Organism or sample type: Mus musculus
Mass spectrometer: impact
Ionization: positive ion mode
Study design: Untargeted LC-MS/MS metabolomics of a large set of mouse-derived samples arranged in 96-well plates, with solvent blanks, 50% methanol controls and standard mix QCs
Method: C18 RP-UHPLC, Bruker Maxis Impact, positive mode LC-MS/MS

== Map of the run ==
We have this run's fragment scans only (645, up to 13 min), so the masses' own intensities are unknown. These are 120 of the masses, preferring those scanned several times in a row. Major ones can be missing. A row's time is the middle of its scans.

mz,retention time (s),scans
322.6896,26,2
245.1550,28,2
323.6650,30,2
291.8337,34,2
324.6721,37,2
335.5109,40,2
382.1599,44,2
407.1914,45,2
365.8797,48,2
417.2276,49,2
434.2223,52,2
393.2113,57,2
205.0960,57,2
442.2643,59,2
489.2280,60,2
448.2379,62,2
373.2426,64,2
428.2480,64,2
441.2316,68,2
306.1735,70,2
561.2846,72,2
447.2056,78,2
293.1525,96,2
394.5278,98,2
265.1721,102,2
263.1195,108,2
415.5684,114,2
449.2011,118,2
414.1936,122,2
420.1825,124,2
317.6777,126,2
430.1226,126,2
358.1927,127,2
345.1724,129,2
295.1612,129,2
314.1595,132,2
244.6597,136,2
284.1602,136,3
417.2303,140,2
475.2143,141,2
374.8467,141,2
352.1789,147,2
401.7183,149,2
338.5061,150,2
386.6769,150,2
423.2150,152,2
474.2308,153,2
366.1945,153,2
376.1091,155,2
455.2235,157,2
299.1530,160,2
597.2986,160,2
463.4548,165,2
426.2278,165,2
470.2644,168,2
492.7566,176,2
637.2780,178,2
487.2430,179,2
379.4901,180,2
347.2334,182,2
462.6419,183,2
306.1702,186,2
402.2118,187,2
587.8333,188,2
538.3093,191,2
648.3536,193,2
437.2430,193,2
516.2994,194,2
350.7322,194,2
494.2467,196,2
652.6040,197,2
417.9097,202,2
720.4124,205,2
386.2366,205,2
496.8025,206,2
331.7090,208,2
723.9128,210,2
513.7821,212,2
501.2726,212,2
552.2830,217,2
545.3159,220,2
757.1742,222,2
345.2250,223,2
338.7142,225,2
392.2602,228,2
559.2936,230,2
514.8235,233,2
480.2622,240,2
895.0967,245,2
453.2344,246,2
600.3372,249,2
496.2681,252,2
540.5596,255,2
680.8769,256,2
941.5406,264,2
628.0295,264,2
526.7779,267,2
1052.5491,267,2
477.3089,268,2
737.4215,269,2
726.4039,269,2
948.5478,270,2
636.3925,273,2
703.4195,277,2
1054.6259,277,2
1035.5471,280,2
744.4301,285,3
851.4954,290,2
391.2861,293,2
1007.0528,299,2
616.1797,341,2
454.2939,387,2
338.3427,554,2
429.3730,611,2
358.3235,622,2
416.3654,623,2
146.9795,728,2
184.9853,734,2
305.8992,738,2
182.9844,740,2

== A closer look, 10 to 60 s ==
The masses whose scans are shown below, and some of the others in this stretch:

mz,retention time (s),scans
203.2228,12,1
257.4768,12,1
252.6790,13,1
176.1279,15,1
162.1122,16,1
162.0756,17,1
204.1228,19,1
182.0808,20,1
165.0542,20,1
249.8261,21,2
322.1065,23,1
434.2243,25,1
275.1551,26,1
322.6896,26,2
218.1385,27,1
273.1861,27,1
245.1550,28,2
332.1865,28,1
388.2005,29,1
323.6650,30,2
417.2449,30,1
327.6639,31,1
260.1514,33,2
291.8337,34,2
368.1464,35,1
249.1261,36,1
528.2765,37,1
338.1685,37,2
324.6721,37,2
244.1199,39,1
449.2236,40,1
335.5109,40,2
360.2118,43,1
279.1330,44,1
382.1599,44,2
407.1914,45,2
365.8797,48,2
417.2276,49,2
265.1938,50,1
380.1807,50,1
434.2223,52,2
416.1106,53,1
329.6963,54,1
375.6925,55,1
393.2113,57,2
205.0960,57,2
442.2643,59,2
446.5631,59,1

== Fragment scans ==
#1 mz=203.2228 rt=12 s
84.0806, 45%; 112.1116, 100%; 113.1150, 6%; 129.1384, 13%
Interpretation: Likely Spermine, NCCCNCCCCNCCCN (C10H26N4, [M+H]+). Some main peaks are unassigned, so the spectrum may be mixed.

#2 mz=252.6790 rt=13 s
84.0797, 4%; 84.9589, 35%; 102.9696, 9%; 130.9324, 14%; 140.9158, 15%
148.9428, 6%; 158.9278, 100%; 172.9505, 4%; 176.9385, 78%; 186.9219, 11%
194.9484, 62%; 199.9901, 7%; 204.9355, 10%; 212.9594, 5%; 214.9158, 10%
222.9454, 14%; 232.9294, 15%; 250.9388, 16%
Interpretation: Reads as inorganic or metal-containing ion. Estimated probability 0.65.

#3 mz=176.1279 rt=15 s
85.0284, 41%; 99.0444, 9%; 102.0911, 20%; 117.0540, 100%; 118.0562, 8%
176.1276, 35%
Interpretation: C8H18NO3+; most likely C8H18NO3 as [M]+. No structure assigned. Estimated probability 0.80.
Assigned peaks:
85.0284 C4H5O2+
99.0444 C5H7O2+
102.0911 C5H12NO+ (C3H6O2 lost)
117.0540 C5H9O3+ (C3H9N lost)
176.1276 C8H18NO3+ precursor
Candidates for C8H18NO3 [M]+, with the chance of each:
[(2R)-2-hydroxy-4-methoxy-4-oxobutyl]-trimethylazanium, COC(=O)CC(O)C[N+](C)(C)C, p=0.49
not listed, p=0.51

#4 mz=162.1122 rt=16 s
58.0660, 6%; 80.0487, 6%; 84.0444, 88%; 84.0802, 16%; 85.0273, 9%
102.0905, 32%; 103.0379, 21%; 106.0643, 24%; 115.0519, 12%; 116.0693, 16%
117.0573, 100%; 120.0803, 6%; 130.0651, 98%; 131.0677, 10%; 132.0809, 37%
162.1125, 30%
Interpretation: Tentative composition C7H16NO3+. A better scan would help confirm this. Some main peaks are unassigned, so the spectrum may be mixed.

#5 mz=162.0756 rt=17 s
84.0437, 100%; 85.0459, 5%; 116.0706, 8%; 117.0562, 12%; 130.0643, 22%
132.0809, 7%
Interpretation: Tentatively Glutamic acid gamma methyl ester, COC(=O)CCC(N)C(=O)O or a related isomer (C6H11NO4, [M+H]+). Estimated probability 0.53. Likely class: Carboxylic acids and derivatives.
Assigned peaks:
84.0437 C4H6NO+ (C2H6O3 lost)
116.0706 C5H10NO2+ (CH2O2 lost)
Candidates for C6H11NO4 [M+H]+, with the chance of each:
Glutamic acid gamma methyl ester, COC(=O)CCC(N)C(=O)O, p=0.47
methyl glutamate, COC(=O)C(N)CCC(=O)O, p=0.15
not listed, p=0.38

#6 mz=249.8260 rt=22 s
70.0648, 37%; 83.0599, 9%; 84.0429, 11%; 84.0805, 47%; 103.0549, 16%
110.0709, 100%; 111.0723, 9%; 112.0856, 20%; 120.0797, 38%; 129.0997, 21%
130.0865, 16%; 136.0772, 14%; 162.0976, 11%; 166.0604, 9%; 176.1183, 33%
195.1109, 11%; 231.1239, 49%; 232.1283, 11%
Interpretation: Unassigned.

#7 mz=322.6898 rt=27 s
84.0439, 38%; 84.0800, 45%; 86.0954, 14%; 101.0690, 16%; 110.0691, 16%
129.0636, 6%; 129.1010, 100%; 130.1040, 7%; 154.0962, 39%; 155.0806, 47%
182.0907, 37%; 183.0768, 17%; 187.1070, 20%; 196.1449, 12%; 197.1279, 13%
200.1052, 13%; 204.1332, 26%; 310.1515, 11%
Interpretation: Small ions: 84.0800 C5H10N+, 84.0439 C4H6NO+. Possible markers: 84.0800 (lysine or pipecolate immonium), 84.0439 (glutamate or glutamine fragment).

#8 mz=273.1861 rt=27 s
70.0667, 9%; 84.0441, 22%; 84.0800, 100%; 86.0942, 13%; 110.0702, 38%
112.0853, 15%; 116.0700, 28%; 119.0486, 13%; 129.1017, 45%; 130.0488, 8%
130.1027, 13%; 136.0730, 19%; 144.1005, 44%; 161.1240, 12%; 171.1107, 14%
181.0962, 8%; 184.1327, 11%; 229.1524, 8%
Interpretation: Unassigned.

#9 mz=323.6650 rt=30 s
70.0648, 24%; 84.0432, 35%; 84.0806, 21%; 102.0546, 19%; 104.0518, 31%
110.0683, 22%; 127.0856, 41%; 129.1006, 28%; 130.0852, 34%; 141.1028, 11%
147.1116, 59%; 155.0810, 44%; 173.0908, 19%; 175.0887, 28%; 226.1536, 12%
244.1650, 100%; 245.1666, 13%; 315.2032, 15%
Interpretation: Small ions: 102.0546 C4H8NO2+, 84.0806 C5H10N+, 70.0648 C4H8N+. Possible markers: 84.0806 (lysine or pipecolate immonium), 70.0648 (proline immonium).

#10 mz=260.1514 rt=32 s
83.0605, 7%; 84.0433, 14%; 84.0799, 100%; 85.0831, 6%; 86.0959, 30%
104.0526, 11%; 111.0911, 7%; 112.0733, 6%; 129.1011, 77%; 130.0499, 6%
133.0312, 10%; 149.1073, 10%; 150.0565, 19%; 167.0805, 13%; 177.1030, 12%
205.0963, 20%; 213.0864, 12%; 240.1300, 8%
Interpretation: Tentative composition C12H22NO5+. This spectrum alone may not be enough to confirm it.

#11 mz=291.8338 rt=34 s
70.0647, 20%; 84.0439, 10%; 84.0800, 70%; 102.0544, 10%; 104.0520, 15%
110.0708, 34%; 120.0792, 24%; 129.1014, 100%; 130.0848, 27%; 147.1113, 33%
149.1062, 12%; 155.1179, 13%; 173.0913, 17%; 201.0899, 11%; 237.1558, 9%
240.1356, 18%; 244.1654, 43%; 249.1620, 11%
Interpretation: Small ions: 84.0800 C5H10N+, 84.0439 C4H6NO+, 70.0647 C4H8N+. Possible markers: 84.0800 (lysine or pipecolate immonium), 70.0647 (proline immonium).

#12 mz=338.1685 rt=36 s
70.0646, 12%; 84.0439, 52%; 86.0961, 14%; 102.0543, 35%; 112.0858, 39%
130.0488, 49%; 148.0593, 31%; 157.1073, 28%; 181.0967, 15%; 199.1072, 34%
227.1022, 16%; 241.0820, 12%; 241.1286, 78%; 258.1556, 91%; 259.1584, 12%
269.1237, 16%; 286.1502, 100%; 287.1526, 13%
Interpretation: Small ions: 157.1073 C6H13N4O+, 102.0543 C4H8NO2+, 86.0961 C5H12N+, 84.0439 C4H6NO+, 70.0646 C4H8N+. Possible markers: 84.0439 (glutamate or glutamine fragment).

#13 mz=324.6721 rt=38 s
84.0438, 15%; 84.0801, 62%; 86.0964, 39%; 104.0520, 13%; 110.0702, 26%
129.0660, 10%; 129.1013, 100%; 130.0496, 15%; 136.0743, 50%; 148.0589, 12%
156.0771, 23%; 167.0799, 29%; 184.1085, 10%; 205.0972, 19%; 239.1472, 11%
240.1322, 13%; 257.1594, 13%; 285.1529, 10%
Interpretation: Small ions: 86.0964 C5H12N+, 84.0801 C5H10N+, 84.0438 C4H6NO+. Possible markers: 86.0964 (leucine or isoleucine immonium), 84.0801 (lysine or pipecolate immonium), 84.0438 (glutamate or glutamine fragment).

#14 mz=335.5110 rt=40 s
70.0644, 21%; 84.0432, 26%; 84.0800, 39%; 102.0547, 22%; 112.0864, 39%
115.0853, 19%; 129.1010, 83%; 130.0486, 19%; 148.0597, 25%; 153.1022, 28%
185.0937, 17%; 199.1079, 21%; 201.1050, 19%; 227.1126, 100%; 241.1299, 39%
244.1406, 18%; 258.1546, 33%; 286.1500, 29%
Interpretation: Small ions: 112.0864 C5H10N3+, 102.0547 C4H8NO2+, 84.0800 C5H10N+, 70.0644 C4H8N+. Possible markers: 84.0800 (lysine or pipecolate immonium), 70.0644 (proline immonium).

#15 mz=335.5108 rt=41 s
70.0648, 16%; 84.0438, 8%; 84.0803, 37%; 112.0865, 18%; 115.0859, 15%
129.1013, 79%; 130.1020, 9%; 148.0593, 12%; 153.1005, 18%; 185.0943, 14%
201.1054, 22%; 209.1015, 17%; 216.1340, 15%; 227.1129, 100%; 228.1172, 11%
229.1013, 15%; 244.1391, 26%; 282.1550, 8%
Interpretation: Small ions: 115.0859 C5H11N2O+, 112.0865 C5H10N3+, 84.0803 C5H10N+, 84.0438 C4H6NO+, 70.0648 C4H8N+. Possible markers: 84.0803 (lysine or pipecolate immonium), 70.0648 (proline immonium).

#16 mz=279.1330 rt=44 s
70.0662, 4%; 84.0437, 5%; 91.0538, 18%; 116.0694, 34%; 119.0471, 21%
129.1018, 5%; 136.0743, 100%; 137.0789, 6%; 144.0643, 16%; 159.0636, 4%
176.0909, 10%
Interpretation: Tentative composition C12H20N2NaO4+. This ion alone may not settle the call.

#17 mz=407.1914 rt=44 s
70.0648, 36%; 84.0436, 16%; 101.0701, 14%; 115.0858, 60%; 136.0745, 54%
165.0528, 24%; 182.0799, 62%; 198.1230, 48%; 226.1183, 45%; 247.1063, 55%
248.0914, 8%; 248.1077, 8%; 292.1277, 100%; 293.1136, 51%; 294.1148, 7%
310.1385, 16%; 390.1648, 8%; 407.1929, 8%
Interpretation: Likely Pro-Gln-Tyr, NC(=O)CCC(NC(=O)C1CCCN1)C(=O)NC(Cc1ccc(O)cc1)C(=O)O or a close isomer (C19H26N4O6, [M+H]+). Estimated probability 0.79. Likely class: Polypeptides.
Assigned peaks:
70.0648 C4H8N+
84.0436 C4H6NO+
101.0701 C4H9N2O+
115.0858 C5H11N2O+
165.0528 C7H7N3O2+•
182.0799 C7H10N4O2+•
198.1230 C9H16N3O2+
226.1183 C10H16N3O3+
247.1063 C13H15N2O3+
248.0914 C13H14NO4+
292.1277 C14H18N3O4+
293.1136 C14H17N2O5+
310.1385 C14H20N3O5+ (C5H7NO lost)
390.1648 C19H24N3O6+ (NH3 lost)
407.1929 C19H27N4O6+ precursor

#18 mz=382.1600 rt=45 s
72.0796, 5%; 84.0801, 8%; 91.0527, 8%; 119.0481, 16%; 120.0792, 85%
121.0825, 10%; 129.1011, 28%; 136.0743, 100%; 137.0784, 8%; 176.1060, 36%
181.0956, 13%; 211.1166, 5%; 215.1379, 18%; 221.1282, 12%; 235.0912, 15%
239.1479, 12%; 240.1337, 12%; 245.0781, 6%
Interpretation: The ion is C17H24N3O7+. A better scan would help confirm this.

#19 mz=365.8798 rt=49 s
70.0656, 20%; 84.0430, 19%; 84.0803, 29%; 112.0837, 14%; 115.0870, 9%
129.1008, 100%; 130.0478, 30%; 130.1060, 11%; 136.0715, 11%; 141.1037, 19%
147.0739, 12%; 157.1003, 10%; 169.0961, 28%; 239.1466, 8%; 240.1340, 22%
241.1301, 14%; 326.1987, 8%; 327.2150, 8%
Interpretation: Small ions: 157.1003 C12H13+, 115.0870 C5H11N2O+, 84.0803 C5H10N+, 70.0656 C4H8N+. Possible markers: 84.0803 (lysine or pipecolate immonium), 70.0656 (proline immonium).

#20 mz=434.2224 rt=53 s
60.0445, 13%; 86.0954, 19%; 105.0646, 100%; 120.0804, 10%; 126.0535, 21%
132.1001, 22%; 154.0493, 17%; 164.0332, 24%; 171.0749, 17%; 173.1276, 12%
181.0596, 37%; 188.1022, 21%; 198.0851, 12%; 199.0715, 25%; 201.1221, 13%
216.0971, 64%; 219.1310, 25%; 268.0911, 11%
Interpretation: Small ions: 60.0445 C2H6NO+.

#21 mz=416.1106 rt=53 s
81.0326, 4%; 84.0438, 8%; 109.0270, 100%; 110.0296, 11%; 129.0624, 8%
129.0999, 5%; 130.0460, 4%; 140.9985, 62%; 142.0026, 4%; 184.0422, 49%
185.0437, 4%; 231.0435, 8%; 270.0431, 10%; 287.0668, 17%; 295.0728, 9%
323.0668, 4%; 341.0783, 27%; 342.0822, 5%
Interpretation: Losses from the precursor: C5H7NO3 to 287.0668. Small ions: 84.0438 C4H6NO+.

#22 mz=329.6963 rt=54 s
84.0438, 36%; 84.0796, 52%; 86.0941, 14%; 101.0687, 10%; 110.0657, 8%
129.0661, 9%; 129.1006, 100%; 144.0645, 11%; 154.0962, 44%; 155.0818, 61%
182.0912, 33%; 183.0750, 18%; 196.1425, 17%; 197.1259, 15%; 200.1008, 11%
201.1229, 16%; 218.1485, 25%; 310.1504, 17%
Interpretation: Small ions: 84.0438 C4H6NO+. Possible markers: 84.0438 (glutamate or glutamine fragment).

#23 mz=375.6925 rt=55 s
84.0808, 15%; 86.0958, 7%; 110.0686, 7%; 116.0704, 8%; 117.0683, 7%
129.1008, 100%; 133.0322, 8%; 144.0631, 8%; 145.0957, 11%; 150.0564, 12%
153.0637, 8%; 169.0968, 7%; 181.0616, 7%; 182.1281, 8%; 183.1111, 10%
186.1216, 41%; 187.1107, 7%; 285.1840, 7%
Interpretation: Small ions: 116.0704 C5H10NO2+, 86.0958 C5H12N+, 84.0808 C5H10N+.

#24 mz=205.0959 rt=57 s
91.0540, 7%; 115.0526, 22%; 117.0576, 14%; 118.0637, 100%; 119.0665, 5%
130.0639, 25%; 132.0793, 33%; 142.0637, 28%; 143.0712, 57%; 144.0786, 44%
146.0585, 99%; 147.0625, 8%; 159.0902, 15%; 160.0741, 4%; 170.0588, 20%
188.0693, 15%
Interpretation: Losses from the precursor: NH3 to 188.0693, H2O + NH3 to 170.0588, CH2O2 to 159.0902, C2H5NO2 to 130.0639. Small ions: 91.0540 C7H7+.

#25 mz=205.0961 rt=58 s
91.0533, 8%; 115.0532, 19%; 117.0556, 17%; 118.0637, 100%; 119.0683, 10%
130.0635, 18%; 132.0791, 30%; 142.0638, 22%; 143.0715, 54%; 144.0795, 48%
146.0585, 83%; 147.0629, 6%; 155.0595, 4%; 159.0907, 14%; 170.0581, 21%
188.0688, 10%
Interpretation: Losses from the precursor: NH3 to 188.0688, H2O + NH3 to 170.0581, CH2O2 to 159.0907, C2H5NO2 to 130.0635. Small ions: 159.0907 C10H11N2+, 115.0532 C9H7+, 91.0533 C7H7+.

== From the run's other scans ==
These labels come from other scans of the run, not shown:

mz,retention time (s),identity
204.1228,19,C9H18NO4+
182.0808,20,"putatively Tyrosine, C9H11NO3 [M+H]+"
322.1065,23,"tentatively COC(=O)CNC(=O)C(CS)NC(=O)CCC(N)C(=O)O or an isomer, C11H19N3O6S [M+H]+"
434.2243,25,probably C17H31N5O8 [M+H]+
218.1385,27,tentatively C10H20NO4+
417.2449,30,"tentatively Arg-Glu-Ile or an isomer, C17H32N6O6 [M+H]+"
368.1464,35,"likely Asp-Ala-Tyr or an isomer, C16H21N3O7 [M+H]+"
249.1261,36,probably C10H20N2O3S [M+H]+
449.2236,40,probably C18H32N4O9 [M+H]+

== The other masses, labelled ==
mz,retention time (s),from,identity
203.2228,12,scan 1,"likely Spermine, C10H26N4 [M+H]+ (the spectrum may be mixed)"
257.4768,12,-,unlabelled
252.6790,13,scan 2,probably an inorganic or metal-containing ion
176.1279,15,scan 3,probably C8H18NO3 [M]+
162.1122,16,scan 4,tentatively C7H16NO3+ (the spectrum may be mixed)
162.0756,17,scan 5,"tentatively Glutamic acid gamma methyl ester or an isomer, C6H11NO4 [M+H]+"
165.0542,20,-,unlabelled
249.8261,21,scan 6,unlabelled
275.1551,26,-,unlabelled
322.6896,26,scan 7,unlabelled
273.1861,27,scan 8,unlabelled
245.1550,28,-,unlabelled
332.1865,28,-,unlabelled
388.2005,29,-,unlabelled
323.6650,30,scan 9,unlabelled
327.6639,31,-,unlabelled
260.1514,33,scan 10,tentatively C12H22NO5+
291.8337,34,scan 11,unlabelled
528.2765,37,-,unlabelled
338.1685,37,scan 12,unlabelled
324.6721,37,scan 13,unlabelled
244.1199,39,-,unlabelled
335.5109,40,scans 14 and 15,unlabelled
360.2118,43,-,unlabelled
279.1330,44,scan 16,tentatively C12H20N2NaO4+
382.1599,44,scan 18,probably C17H24N3O7+
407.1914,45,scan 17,"likely Pro-Gln-Tyr or an isomer, C19H26N4O6 [M+H]+"
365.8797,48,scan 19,unlabelled
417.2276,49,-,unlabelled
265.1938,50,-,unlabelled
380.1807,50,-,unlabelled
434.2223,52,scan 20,unlabelled
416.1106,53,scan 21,unlabelled
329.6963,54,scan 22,unlabelled
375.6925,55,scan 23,unlabelled
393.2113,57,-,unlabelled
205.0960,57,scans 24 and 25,unlabelled
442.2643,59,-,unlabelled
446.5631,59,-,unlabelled